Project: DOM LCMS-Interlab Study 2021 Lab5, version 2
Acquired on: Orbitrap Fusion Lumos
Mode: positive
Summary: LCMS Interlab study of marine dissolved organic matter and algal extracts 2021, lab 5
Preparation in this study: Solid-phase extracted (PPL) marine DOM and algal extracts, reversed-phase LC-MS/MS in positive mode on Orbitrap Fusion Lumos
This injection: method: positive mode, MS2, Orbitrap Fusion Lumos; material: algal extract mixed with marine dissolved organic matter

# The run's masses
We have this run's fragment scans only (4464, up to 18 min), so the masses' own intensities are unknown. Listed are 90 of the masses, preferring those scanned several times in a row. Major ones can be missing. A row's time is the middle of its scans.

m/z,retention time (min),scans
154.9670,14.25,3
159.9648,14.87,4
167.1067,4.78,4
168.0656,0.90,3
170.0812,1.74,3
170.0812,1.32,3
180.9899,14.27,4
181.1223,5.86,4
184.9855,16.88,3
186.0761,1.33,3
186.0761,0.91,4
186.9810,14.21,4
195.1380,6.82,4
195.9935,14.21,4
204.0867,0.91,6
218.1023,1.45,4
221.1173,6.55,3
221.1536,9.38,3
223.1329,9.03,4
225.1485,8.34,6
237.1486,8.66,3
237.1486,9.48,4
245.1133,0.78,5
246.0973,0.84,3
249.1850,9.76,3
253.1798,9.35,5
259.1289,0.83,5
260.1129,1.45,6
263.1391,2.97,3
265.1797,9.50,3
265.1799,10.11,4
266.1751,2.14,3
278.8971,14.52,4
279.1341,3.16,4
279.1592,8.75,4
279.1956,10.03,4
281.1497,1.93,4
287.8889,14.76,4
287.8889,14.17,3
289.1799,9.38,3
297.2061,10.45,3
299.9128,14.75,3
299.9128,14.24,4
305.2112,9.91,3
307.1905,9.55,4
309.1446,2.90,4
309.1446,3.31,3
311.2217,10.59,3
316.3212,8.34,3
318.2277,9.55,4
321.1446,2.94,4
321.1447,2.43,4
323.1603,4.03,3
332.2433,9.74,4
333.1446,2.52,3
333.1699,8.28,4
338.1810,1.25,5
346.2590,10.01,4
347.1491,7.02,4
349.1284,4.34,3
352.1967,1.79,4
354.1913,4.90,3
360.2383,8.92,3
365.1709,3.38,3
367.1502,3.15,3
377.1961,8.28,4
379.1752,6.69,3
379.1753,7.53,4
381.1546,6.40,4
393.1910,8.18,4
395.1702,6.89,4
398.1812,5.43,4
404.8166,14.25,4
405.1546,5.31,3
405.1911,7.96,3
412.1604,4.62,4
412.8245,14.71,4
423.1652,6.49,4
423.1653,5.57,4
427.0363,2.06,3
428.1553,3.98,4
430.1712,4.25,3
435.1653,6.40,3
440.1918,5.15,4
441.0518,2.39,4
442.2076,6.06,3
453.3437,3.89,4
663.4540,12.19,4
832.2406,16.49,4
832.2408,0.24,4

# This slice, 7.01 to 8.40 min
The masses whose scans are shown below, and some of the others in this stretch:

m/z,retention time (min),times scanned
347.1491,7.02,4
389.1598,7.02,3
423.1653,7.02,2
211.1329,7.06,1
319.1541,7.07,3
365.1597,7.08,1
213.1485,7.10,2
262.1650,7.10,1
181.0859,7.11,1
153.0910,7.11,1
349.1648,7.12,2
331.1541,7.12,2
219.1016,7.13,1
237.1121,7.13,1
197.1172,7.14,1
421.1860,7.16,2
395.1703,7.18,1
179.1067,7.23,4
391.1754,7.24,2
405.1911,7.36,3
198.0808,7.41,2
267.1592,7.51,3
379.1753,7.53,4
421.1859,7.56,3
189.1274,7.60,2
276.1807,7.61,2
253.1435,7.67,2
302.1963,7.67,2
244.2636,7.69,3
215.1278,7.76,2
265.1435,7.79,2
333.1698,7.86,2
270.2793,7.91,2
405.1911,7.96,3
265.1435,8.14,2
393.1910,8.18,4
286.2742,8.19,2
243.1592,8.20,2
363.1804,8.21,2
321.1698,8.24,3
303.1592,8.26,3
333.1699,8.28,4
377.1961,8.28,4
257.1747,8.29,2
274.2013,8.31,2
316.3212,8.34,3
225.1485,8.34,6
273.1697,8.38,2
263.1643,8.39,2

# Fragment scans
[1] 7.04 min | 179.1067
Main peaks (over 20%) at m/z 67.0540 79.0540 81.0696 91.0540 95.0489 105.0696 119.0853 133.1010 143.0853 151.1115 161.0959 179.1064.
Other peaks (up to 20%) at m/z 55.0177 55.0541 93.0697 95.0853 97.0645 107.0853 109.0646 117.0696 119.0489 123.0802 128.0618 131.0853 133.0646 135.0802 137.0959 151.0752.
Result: Ion formula C11H15O2+; adduct and structure open. Confidence 1.00.
Peak formulas, by exact mass: 55.0177 C3H3O+ | 55.0541 C4H7+ | 67.0540 C5H7+ | 79.0540 C6H7+ | 81.0696 C6H9+ | 91.0540 C7H7+ | 93.0697 C7H9+ | 95.0489 C6H7O+ | 95.0853 C7H11+ | 97.0645 C6H9O+ | 105.0696 C8H9+ | 107.0853 C8H11+ | 109.0646 C7H9O+ | 117.0696 C9H9+ | 119.0489 C8H7O+ | 119.0853 C9H11+ | 123.0802 C8H11O+ | 128.0618 C10H8+• | 131.0853 C10H11+ | 133.0646 C9H9O+ | 133.1010 C10H13+ | 135.0802 C9H11O+ | 137.0959 C9H13O+ | 143.0853 C11H11+ | 151.0752 C9H11O2+ | 151.1115 C10H15O+ | 161.0959 C11H13O+ | 179.1064 C11H15O2+ precursor

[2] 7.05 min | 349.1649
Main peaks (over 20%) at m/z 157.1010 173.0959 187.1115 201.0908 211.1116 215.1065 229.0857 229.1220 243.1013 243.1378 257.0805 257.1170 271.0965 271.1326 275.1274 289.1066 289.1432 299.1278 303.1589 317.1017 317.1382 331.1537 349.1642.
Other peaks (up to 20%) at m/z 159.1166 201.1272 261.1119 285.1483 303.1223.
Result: Ion formula C19H25O6+; adduct and structure open. Confidence 1.00.
Peak formulas, by exact mass: 157.1010 C12H13+ | 159.1166 C12H15+ | 173.0959 C12H13O+ | 187.1115 C13H15O+ | 201.0908 C13H13O2+ | 201.1272 C14H17O+ | 211.1116 C15H15O+ | 215.1065 C14H15O2+ | 229.0857 C14H13O3+ | 229.1220 C15H17O2+ | 243.1013 C15H15O3+ | 243.1378 C16H19O2+ | 257.1170 C16H17O3+ | 261.1119 C15H17O4+ | 271.0965 C16H15O4+ | 271.1326 C17H19O3+ | 275.1274 C16H19O4+ | 285.1483 C18H21O3+ | 289.1066 C16H17O5+ | 289.1432 C17H21O4+ | 299.1278 C18H19O4+ | 303.1223 C17H19O5+ | 303.1589 C18H23O4+ | 317.1382 C18H21O5+ | 331.1537 C19H23O5+ | 349.1642 C19H25O6+ precursor

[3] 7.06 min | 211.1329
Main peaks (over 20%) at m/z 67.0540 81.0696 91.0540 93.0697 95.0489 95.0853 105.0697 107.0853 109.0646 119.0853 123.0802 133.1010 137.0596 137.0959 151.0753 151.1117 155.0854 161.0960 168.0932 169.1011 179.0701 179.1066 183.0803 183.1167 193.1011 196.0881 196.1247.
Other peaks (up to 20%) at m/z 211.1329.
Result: Ion formula C12H19O3+; adduct and structure open. Confidence 1.00.
Peak formulas, by exact mass: 67.0540 C5H7+ | 81.0696 C6H9+ | 91.0540 C7H7+ | 93.0697 C7H9+ | 95.0489 C6H7O+ | 95.0853 C7H11+ | 105.0697 C8H9+ | 107.0853 C8H11+ | 109.0646 C7H9O+ | 119.0853 C9H11+ | 123.0802 C8H11O+ | 133.1010 C10H13+ | 137.0596 C8H9O2+ | 137.0959 C9H13O+ | 151.0753 C9H11O2+ | 151.1117 C10H15O+ | 161.0960 C11H13O+ | 179.1066 C11H15O2+ | 211.1329 C12H19O3+ precursor

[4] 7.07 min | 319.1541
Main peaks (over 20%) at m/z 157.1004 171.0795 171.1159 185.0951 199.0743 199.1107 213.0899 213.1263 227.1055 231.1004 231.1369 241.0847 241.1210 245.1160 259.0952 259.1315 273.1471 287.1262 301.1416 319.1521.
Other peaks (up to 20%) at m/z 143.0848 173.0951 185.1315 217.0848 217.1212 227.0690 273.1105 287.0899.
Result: Ion formula C18H23O5+; adduct and structure open. Confidence 1.00.
Peak formulas, by exact mass: 143.0848 C11H11+ | 157.1004 C12H13+ | 171.0795 C12H11O+ | 171.1159 C13H15+ | 173.0951 C12H13O+ | 185.0951 C13H13O+ | 185.1315 C14H17+ | 199.0743 C13H11O2+ | 199.1107 C14H15O+ | 213.0899 C14H13O2+ | 213.1263 C15H17O+ | 217.0848 C13H13O3+ | 217.1212 C14H17O2+ | 227.1055 C15H15O2+ | 231.1004 C14H15O3+ | 231.1369 C15H19O2+ | 241.0847 C15H13O3+ | 241.1210 C16H17O2+ | 245.1160 C15H17O3+ | 259.0952 C15H15O4+ | 259.1315 C16H19O3+ | 319.1521 C18H23O5+ precursor

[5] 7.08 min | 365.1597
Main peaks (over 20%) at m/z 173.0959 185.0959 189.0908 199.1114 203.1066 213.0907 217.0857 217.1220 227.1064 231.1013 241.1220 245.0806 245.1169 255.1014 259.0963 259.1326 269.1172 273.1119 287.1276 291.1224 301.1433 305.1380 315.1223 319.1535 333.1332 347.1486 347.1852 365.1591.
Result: Ion C19H25O7+, likely [M+H]+ of C19H24O7; structure open. Confidence 0.87.
Peak formulas, by exact mass: 173.0959 C12H13O+ | 185.0959 C13H13O+ | 189.0908 C12H13O2+ | 199.1114 C14H15O+ | 203.1066 C13H15O2+ | 213.0907 C14H13O2+ | 217.0857 C13H13O3+ | 217.1220 C14H17O2+ | 227.1064 C15H15O2+ | 231.1013 C14H15O3+ | 241.1220 C16H17O2+ | 245.0806 C14H13O4+ | 245.1169 C15H17O3+ | 255.1014 C16H15O3+ | 259.0963 C15H15O4+ | 259.1326 C16H19O3+ | 269.1172 C17H17O3+ | 273.1119 C16H17O4+ | 287.1276 C17H19O4+ | 291.1224 C16H19O5+ | 301.1433 C18H21O4+ | 305.1380 C17H21O5+ | 315.1223 C18H19O5+ | 319.1535 C18H23O5+ | 333.1332 C18H21O6+ | 347.1486 C19H23O6+ | 365.1591 C19H25O7+ precursor

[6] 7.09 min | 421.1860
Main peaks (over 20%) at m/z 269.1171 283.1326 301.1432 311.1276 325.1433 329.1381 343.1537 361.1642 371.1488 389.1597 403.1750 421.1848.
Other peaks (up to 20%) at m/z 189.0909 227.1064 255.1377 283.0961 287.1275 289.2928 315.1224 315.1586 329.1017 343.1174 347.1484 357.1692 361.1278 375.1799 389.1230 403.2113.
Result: Ion C22H29O8+, likely [M+H]+ of C22H28O8; structure open. Confidence 0.89.
Peak formulas, by exact mass: 189.0909 C12H13O2+ | 227.1064 C15H15O2+ | 255.1377 C17H19O2+ | 269.1171 C17H17O3+ | 283.1326 C18H19O3+ | 287.1275 C17H19O4+ | 301.1432 C18H21O4+ | 311.1276 C19H19O4+ | 315.1224 C18H19O5+ | 315.1586 C19H23O4+ | 325.1433 C20H21O4+ | 329.1381 C19H21O5+ | 343.1174 C19H19O6+ | 343.1537 C20H23O5+ | 347.1484 C19H23O6+ | 357.1692 C21H25O5+ | 361.1278 C19H21O7+ | 361.1642 C20H25O6+ | 371.1488 C21H23O6+ | 375.1799 C21H27O6+ | 389.1597 C21H25O7+ | 403.1750 C22H27O7+ | 421.1848 C22H29O8+ precursor

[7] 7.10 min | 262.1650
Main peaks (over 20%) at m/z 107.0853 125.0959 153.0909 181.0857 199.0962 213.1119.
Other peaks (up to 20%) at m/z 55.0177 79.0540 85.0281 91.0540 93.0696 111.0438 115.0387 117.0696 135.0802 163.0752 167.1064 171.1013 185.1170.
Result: Ion formula C12H24NO5+; adduct and structure open. Confidence 1.00.
Peak formulas, by exact mass: 55.0177 C3H3O+ | 93.0696 C7H9+ | 107.0853 C8H11+ | 125.0959 C8H13O+ | 135.0802 C9H11O+ | 153.0909 C9H13O2+ | 167.1064 C10H15O2+ | 181.0857 C10H13O3+ | 185.1170 C10H17O3+ | 199.0962 C10H15O4+ | 213.1119 C11H17O4+

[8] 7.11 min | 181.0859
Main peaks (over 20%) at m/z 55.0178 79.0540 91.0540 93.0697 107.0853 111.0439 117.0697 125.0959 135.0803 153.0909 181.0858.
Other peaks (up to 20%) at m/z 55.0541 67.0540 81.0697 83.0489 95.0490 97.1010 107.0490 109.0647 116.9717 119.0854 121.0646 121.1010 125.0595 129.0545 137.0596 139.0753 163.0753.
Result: Ion formula C10H13O3+; adduct and structure open. Confidence 1.00.
Peak formulas, by exact mass: 55.0178 C3H3O+ | 55.0541 C4H7+ | 67.0540 C5H7+ | 79.0540 C6H7+ | 81.0697 C6H9+ | 83.0489 C5H7O+ | 91.0540 C7H7+ | 93.0697 C7H9+ | 95.0490 C6H7O+ | 97.1010 C7H13+ | 107.0490 C7H7O+ | 107.0853 C8H11+ | 109.0647 C7H9O+ | 111.0439 C6H7O2+ | 117.0697 C9H9+ | 119.0854 C9H11+ | 121.0646 C8H9O+ | 125.0595 C7H9O2+ | 125.0959 C8H13O+ | 129.0545 C6H9O3+ | 135.0803 C9H11O+ | 137.0596 C8H9O2+ | 139.0753 C8H11O2+ | 153.0909 C9H13O2+ | 163.0753 C10H11O2+ | 181.0858 C10H13O3+ precursor

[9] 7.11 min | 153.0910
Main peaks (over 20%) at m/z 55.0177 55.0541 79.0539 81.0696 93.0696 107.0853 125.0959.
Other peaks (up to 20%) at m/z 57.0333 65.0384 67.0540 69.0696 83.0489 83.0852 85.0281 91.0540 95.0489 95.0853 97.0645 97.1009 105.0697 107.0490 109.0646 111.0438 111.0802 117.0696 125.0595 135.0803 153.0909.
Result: Ion formula C9H13O2+; adduct and structure open. Confidence 1.00.
Peak formulas, by exact mass: 55.0177 C3H3O+ | 55.0541 C4H7+ | 67.0540 C5H7+ | 69.0696 C5H9+ | 79.0539 C6H7+ | 81.0696 C6H9+ | 83.0489 C5H7O+ | 85.0281 C4H5O2+ | 91.0540 C7H7+ | 93.0696 C7H9+ | 95.0489 C6H7O+ | 97.1009 C7H13+ | 107.0853 C8H11+ | 109.0646 C7H9O+ | 111.0438 C6H7O2+ | 125.0959 C8H13O+ | 135.0803 C9H11O+ | 153.0909 C9H13O2+ precursor

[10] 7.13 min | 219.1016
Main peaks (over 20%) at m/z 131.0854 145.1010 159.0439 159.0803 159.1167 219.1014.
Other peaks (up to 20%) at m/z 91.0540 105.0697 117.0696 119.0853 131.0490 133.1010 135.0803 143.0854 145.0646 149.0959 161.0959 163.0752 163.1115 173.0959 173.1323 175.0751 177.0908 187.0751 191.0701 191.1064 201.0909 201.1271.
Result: Ion formula C13H15O3+; adduct and structure open. Confidence 1.00.
Peak formulas, by exact mass: 91.0540 C7H7+ | 105.0697 C8H9+ | 117.0696 C9H9+ | 119.0853 C9H11+ | 131.0490 C9H7O+ | 131.0854 C10H11+ | 133.1010 C10H13+ | 135.0803 C9H11O+ | 143.0854 C11H11+ | 145.0646 C10H9O+ | 145.1010 C11H13+ | 149.0959 C10H13O+ | 159.0439 C10H7O2+ | 159.0803 C11H11O+ | 161.0959 C11H13O+ | 163.0752 C10H11O2+ | 163.1115 C11H15O+ | 173.0959 C12H13O+ | 175.0751 C11H11O2+ | 177.0908 C11H13O2+ | 187.0751 C12H11O2+ | 191.0701 C11H11O3+ | 191.1064 C12H15O2+ | 201.0909 C13H13O2+ | 219.1014 C13H15O3+ precursor

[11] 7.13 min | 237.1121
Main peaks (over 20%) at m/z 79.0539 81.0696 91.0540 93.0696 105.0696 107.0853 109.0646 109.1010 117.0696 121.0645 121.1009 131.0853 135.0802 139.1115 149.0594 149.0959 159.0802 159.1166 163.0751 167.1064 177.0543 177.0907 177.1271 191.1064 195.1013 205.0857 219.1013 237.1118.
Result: Ion formula C13H17O4+; adduct and structure open. Confidence 1.00.
Peak formulas, by exact mass: 79.0539 C6H7+ | 81.0696 C6H9+ | 91.0540 C7H7+ | 93.0696 C7H9+ | 105.0696 C8H9+ | 107.0853 C8H11+ | 109.0646 C7H9O+ | 109.1010 C8H13+ | 117.0696 C9H9+ | 121.0645 C8H9O+ | 121.1009 C9H13+ | 131.0853 C10H11+ | 135.0802 C9H11O+ | 139.1115 C9H15O+ | 149.0594 C9H9O2+ | 149.0959 C10H13O+ | 159.0802 C11H11O+ | 159.1166 C12H15+ | 163.0751 C10H11O2+ | 167.1064 C10H15O2+ | 177.0543 C10H9O3+ | 177.0907 C11H13O2+ | 191.1064 C12H15O2+ | 195.1013 C11H15O3+ | 205.0857 C12H13O3+ | 219.1013 C13H15O3+ | 237.1118 C13H17O4+ precursor

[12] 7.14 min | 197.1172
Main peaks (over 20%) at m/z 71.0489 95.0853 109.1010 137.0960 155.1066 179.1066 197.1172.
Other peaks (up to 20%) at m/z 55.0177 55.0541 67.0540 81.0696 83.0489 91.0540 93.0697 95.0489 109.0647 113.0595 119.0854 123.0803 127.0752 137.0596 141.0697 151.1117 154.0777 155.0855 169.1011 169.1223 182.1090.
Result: Ion formula C11H17O3+; adduct and structure open. Confidence 1.00.
Peak formulas, by exact mass: 55.0177 C3H3O+ | 55.0541 C4H7+ | 67.0540 C5H7+ | 71.0489 C4H7O+ | 81.0696 C6H9+ | 83.0489 C5H7O+ | 91.0540 C7H7+ | 93.0697 C7H9+ | 95.0489 C6H7O+ | 95.0853 C7H11+ | 109.0647 C7H9O+ | 109.1010 C8H13+ | 113.0595 C6H9O2+ | 119.0854 C9H11+ | 123.0803 C8H11O+ | 127.0752 C7H11O2+ | 137.0596 C8H9O2+ | 137.0960 C9H13O+ | 151.1117 C10H15O+ | 155.1066 C9H15O2+ | 169.1223 C10H17O2+ | 179.1066 C11H15O2+ | 197.1172 C11H17O3+ precursor

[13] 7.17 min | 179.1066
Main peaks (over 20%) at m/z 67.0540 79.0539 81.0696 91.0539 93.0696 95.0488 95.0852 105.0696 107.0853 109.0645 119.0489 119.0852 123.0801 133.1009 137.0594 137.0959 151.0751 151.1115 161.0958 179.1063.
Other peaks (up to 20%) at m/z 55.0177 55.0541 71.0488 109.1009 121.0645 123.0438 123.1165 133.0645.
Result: Ion formula C11H15O2+; adduct and structure open. Confidence 1.00.
Peak formulas, by exact mass: 55.0177 C3H3O+ | 55.0541 C4H7+ | 67.0540 C5H7+ | 71.0488 C4H7O+ | 79.0539 C6H7+ | 81.0696 C6H9+ | 91.0539 C7H7+ | 93.0696 C7H9+ | 95.0488 C6H7O+ | 95.0852 C7H11+ | 105.0696 C8H9+ | 107.0853 C8H11+ | 109.0645 C7H9O+ | 109.1009 C8H13+ | 119.0489 C8H7O+ | 119.0852 C9H11+ | 121.0645 C8H9O+ | 123.0438 C7H7O2+ | 123.0801 C8H11O+ | 123.1165 C9H15+ | 133.0645 C9H9O+ | 133.1009 C10H13+ | 137.0594 C8H9O2+ | 137.0959 C9H13O+ | 151.0751 C9H11O2+ | 151.1115 C10H15O+ | 161.0958 C11H13O+ | 179.1063 C11H15O2+ precursor

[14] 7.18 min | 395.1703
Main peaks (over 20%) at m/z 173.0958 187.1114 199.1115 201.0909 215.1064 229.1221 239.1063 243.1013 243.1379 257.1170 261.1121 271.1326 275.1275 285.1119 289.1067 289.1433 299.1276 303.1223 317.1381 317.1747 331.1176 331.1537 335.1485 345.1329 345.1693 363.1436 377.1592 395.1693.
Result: Ion C20H27O8+, likely [M+H]+ of C20H26O8; structure open. Confidence 0.95.
Peak formulas, by exact mass: 173.0958 C12H13O+ | 187.1114 C13H15O+ | 199.1115 C14H15O+ | 201.0909 C13H13O2+ | 215.1064 C14H15O2+ | 229.1221 C15H17O2+ | 243.1013 C15H15O3+ | 243.1379 C16H19O2+ | 257.1170 C16H17O3+ | 261.1121 C15H17O4+ | 271.1326 C17H19O3+ | 275.1275 C16H19O4+ | 285.1119 C17H17O4+ | 289.1067 C16H17O5+ | 289.1433 C17H21O4+ | 299.1276 C18H19O4+ | 303.1223 C17H19O5+ | 317.1381 C18H21O5+ | 317.1747 C19H25O4+ | 331.1176 C18H19O6+ | 331.1537 C19H23O5+ | 335.1485 C18H23O6+ | 345.1329 C19H21O6+ | 363.1436 C19H23O7+ | 377.1592 C20H25O7+ | 395.1693 C20H27O8+ precursor

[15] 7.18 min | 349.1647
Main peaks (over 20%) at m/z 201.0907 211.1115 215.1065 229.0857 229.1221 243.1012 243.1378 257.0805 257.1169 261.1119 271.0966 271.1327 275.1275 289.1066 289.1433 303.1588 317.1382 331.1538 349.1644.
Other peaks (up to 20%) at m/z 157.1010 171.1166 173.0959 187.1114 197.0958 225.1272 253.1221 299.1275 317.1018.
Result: Ion formula C19H25O6+; adduct and structure open. Confidence 1.00.
Peak formulas, by exact mass: 157.1010 C12H13+ | 171.1166 C13H15+ | 173.0959 C12H13O+ | 187.1114 C13H15O+ | 197.0958 C14H13O+ | 201.0907 C13H13O2+ | 211.1115 C15H15O+ | 215.1065 C14H15O2+ | 225.1272 C16H17O+ | 229.0857 C14H13O3+ | 229.1221 C15H17O2+ | 243.1012 C15H15O3+ | 243.1378 C16H19O2+ | 253.1221 C17H17O2+ | 257.1169 C16H17O3+ | 261.1119 C15H17O4+ | 271.0966 C16H15O4+ | 271.1327 C17H19O3+ | 275.1275 C16H19O4+ | 289.1066 C16H17O5+ | 289.1433 C17H21O4+ | 299.1275 C18H19O4+ | 303.1588 C18H23O4+ | 317.1382 C18H21O5+ | 331.1538 C19H23O5+ | 349.1644 C19H25O6+ precursor

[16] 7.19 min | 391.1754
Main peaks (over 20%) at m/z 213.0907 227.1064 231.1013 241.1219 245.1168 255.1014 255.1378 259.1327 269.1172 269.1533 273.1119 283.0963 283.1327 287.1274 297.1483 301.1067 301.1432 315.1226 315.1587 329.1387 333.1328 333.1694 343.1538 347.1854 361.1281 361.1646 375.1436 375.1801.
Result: Ion formula C21H27O7+; adduct and structure open. Confidence 0.98.
Peak formulas, by exact mass: 213.0907 C14H13O2+ | 227.1064 C15H15O2+ | 231.1013 C14H15O3+ | 241.1219 C16H17O2+ | 245.1168 C15H17O3+ | 255.1014 C16H15O3+ | 255.1378 C17H19O2+ | 259.1327 C16H19O3+ | 269.1172 C17H17O3+ | 269.1533 C18H21O2+ | 273.1119 C16H17O4+ | 283.1327 C18H19O3+ | 287.1274 C17H19O4+ | 297.1483 C19H21O3+ | 301.1067 C17H17O5+ | 301.1432 C18H21O4+ | 315.1226 C18H19O5+ | 315.1587 C19H23O4+ | 329.1387 C19H21O5+ | 333.1328 C18H21O6+ | 333.1694 C19H25O5+ | 343.1538 C20H23O5+ | 347.1854 C20H27O5+ | 361.1281 C19H21O7+ | 361.1646 C20H25O6+ | 375.1436 C20H23O7+

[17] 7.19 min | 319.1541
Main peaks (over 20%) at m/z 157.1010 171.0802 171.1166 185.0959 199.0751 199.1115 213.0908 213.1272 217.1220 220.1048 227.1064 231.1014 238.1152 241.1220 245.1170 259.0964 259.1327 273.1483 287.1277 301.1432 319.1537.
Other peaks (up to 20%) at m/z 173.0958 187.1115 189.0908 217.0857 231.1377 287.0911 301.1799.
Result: Ion formula C18H23O5+; adduct and structure open. Confidence 1.00.
Peak formulas, by exact mass: 157.1010 C12H13+ | 171.0802 C12H11O+ | 171.1166 C13H15+ | 173.0958 C12H13O+ | 185.0959 C13H13O+ | 187.1115 C13H15O+ | 189.0908 C12H13O2+ | 199.0751 C13H11O2+ | 199.1115 C14H15O+ | 213.0908 C14H13O2+ | 213.1272 C15H17O+ | 217.0857 C13H13O3+ | 217.1220 C14H17O2+ | 227.1064 C15H15O2+ | 231.1014 C14H15O3+ | 231.1377 C15H19O2+ | 241.1220 C16H17O2+ | 245.1170 C15H17O3+ | 259.0964 C15H15O4+ | 259.1327 C16H19O3+ | 273.1483 C17H21O3+ | 287.1277 C17H19O4+ | 301.1432 C18H21O4+ | 319.1537 C18H23O5+ precursor

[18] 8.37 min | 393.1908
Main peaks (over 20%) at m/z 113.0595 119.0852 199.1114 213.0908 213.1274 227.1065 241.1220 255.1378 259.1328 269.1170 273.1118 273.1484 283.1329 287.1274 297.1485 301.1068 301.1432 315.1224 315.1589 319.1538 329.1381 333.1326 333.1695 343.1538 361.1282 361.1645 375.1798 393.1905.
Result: Ion C21H29O7+, likely [M+H]+ of C21H28O7; structure open. Confidence 0.87.
Peak formulas, by exact mass: 113.0595 C6H9O2+ | 119.0852 C9H11+ | 199.1114 C14H15O+ | 213.0908 C14H13O2+ | 213.1274 C15H17O+ | 227.1065 C15H15O2+ | 241.1220 C16H17O2+ | 255.1378 C17H19O2+ | 259.1328 C16H19O3+ | 273.1118 C16H17O4+ | 273.1484 C17H21O3+ | 283.1329 C18H19O3+ | 287.1274 C17H19O4+ | 297.1485 C19H21O3+ | 301.1432 C18H21O4+ | 315.1224 C18H19O5+ | 315.1589 C19H23O4+ | 319.1538 C18H23O5+ | 329.1381 C19H21O5+ | 333.1326 C18H21O6+ | 333.1695 C19H25O5+ | 343.1538 C20H23O5+ | 361.1645 C20H25O6+ | 375.1798 C21H27O6+ | 393.1905 C21H29O7+ precursor

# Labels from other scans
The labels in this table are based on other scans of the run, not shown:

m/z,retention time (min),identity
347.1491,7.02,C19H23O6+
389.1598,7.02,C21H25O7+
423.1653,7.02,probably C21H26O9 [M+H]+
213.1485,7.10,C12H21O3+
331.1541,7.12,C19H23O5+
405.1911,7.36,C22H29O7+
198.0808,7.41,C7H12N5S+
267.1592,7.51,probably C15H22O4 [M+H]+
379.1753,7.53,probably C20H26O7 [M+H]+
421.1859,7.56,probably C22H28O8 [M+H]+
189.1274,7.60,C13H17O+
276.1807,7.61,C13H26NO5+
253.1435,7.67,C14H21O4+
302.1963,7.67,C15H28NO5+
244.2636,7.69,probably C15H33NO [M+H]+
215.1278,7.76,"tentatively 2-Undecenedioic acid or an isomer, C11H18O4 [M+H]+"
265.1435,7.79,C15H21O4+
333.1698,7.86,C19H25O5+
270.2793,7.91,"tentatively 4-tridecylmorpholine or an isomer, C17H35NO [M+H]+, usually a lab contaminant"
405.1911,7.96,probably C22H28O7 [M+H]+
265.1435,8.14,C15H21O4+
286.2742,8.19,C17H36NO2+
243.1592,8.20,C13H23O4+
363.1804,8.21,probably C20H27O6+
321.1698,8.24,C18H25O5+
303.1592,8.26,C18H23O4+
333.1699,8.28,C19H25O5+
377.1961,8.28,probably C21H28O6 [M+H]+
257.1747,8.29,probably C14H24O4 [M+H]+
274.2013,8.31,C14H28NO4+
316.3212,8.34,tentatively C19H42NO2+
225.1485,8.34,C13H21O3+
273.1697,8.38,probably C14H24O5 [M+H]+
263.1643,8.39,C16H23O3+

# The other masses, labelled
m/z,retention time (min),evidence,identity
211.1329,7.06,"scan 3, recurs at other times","C12H19O3+ (perhaps background, or a peak's tail)"
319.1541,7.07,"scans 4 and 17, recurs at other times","C18H23O5+ (perhaps background, or a peak's tail)"
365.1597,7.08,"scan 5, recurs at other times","probably C19H24O7 [M+H]+ (perhaps background, or a peak's tail)"
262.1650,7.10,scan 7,C12H24NO5+
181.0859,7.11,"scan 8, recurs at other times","C10H13O3+ (perhaps background, or a peak's tail)"
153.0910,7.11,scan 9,C9H13O2+
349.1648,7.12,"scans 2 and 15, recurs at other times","C19H25O6+ (perhaps background, or a peak's tail)"
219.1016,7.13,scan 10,C13H15O3+
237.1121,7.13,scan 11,C13H17O4+
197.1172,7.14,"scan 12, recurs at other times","C11H17O3+ (perhaps background, or a peak's tail)"
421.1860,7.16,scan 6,probably C22H28O8 [M+H]+
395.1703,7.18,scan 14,probably C20H26O8 [M+H]+
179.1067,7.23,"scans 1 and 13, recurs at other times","C11H15O2+ (perhaps background, or a peak's tail)"
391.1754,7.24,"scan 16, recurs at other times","C21H27O7+ (perhaps background, or a peak's tail)"
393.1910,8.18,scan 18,probably C21H28O7 [M+H]+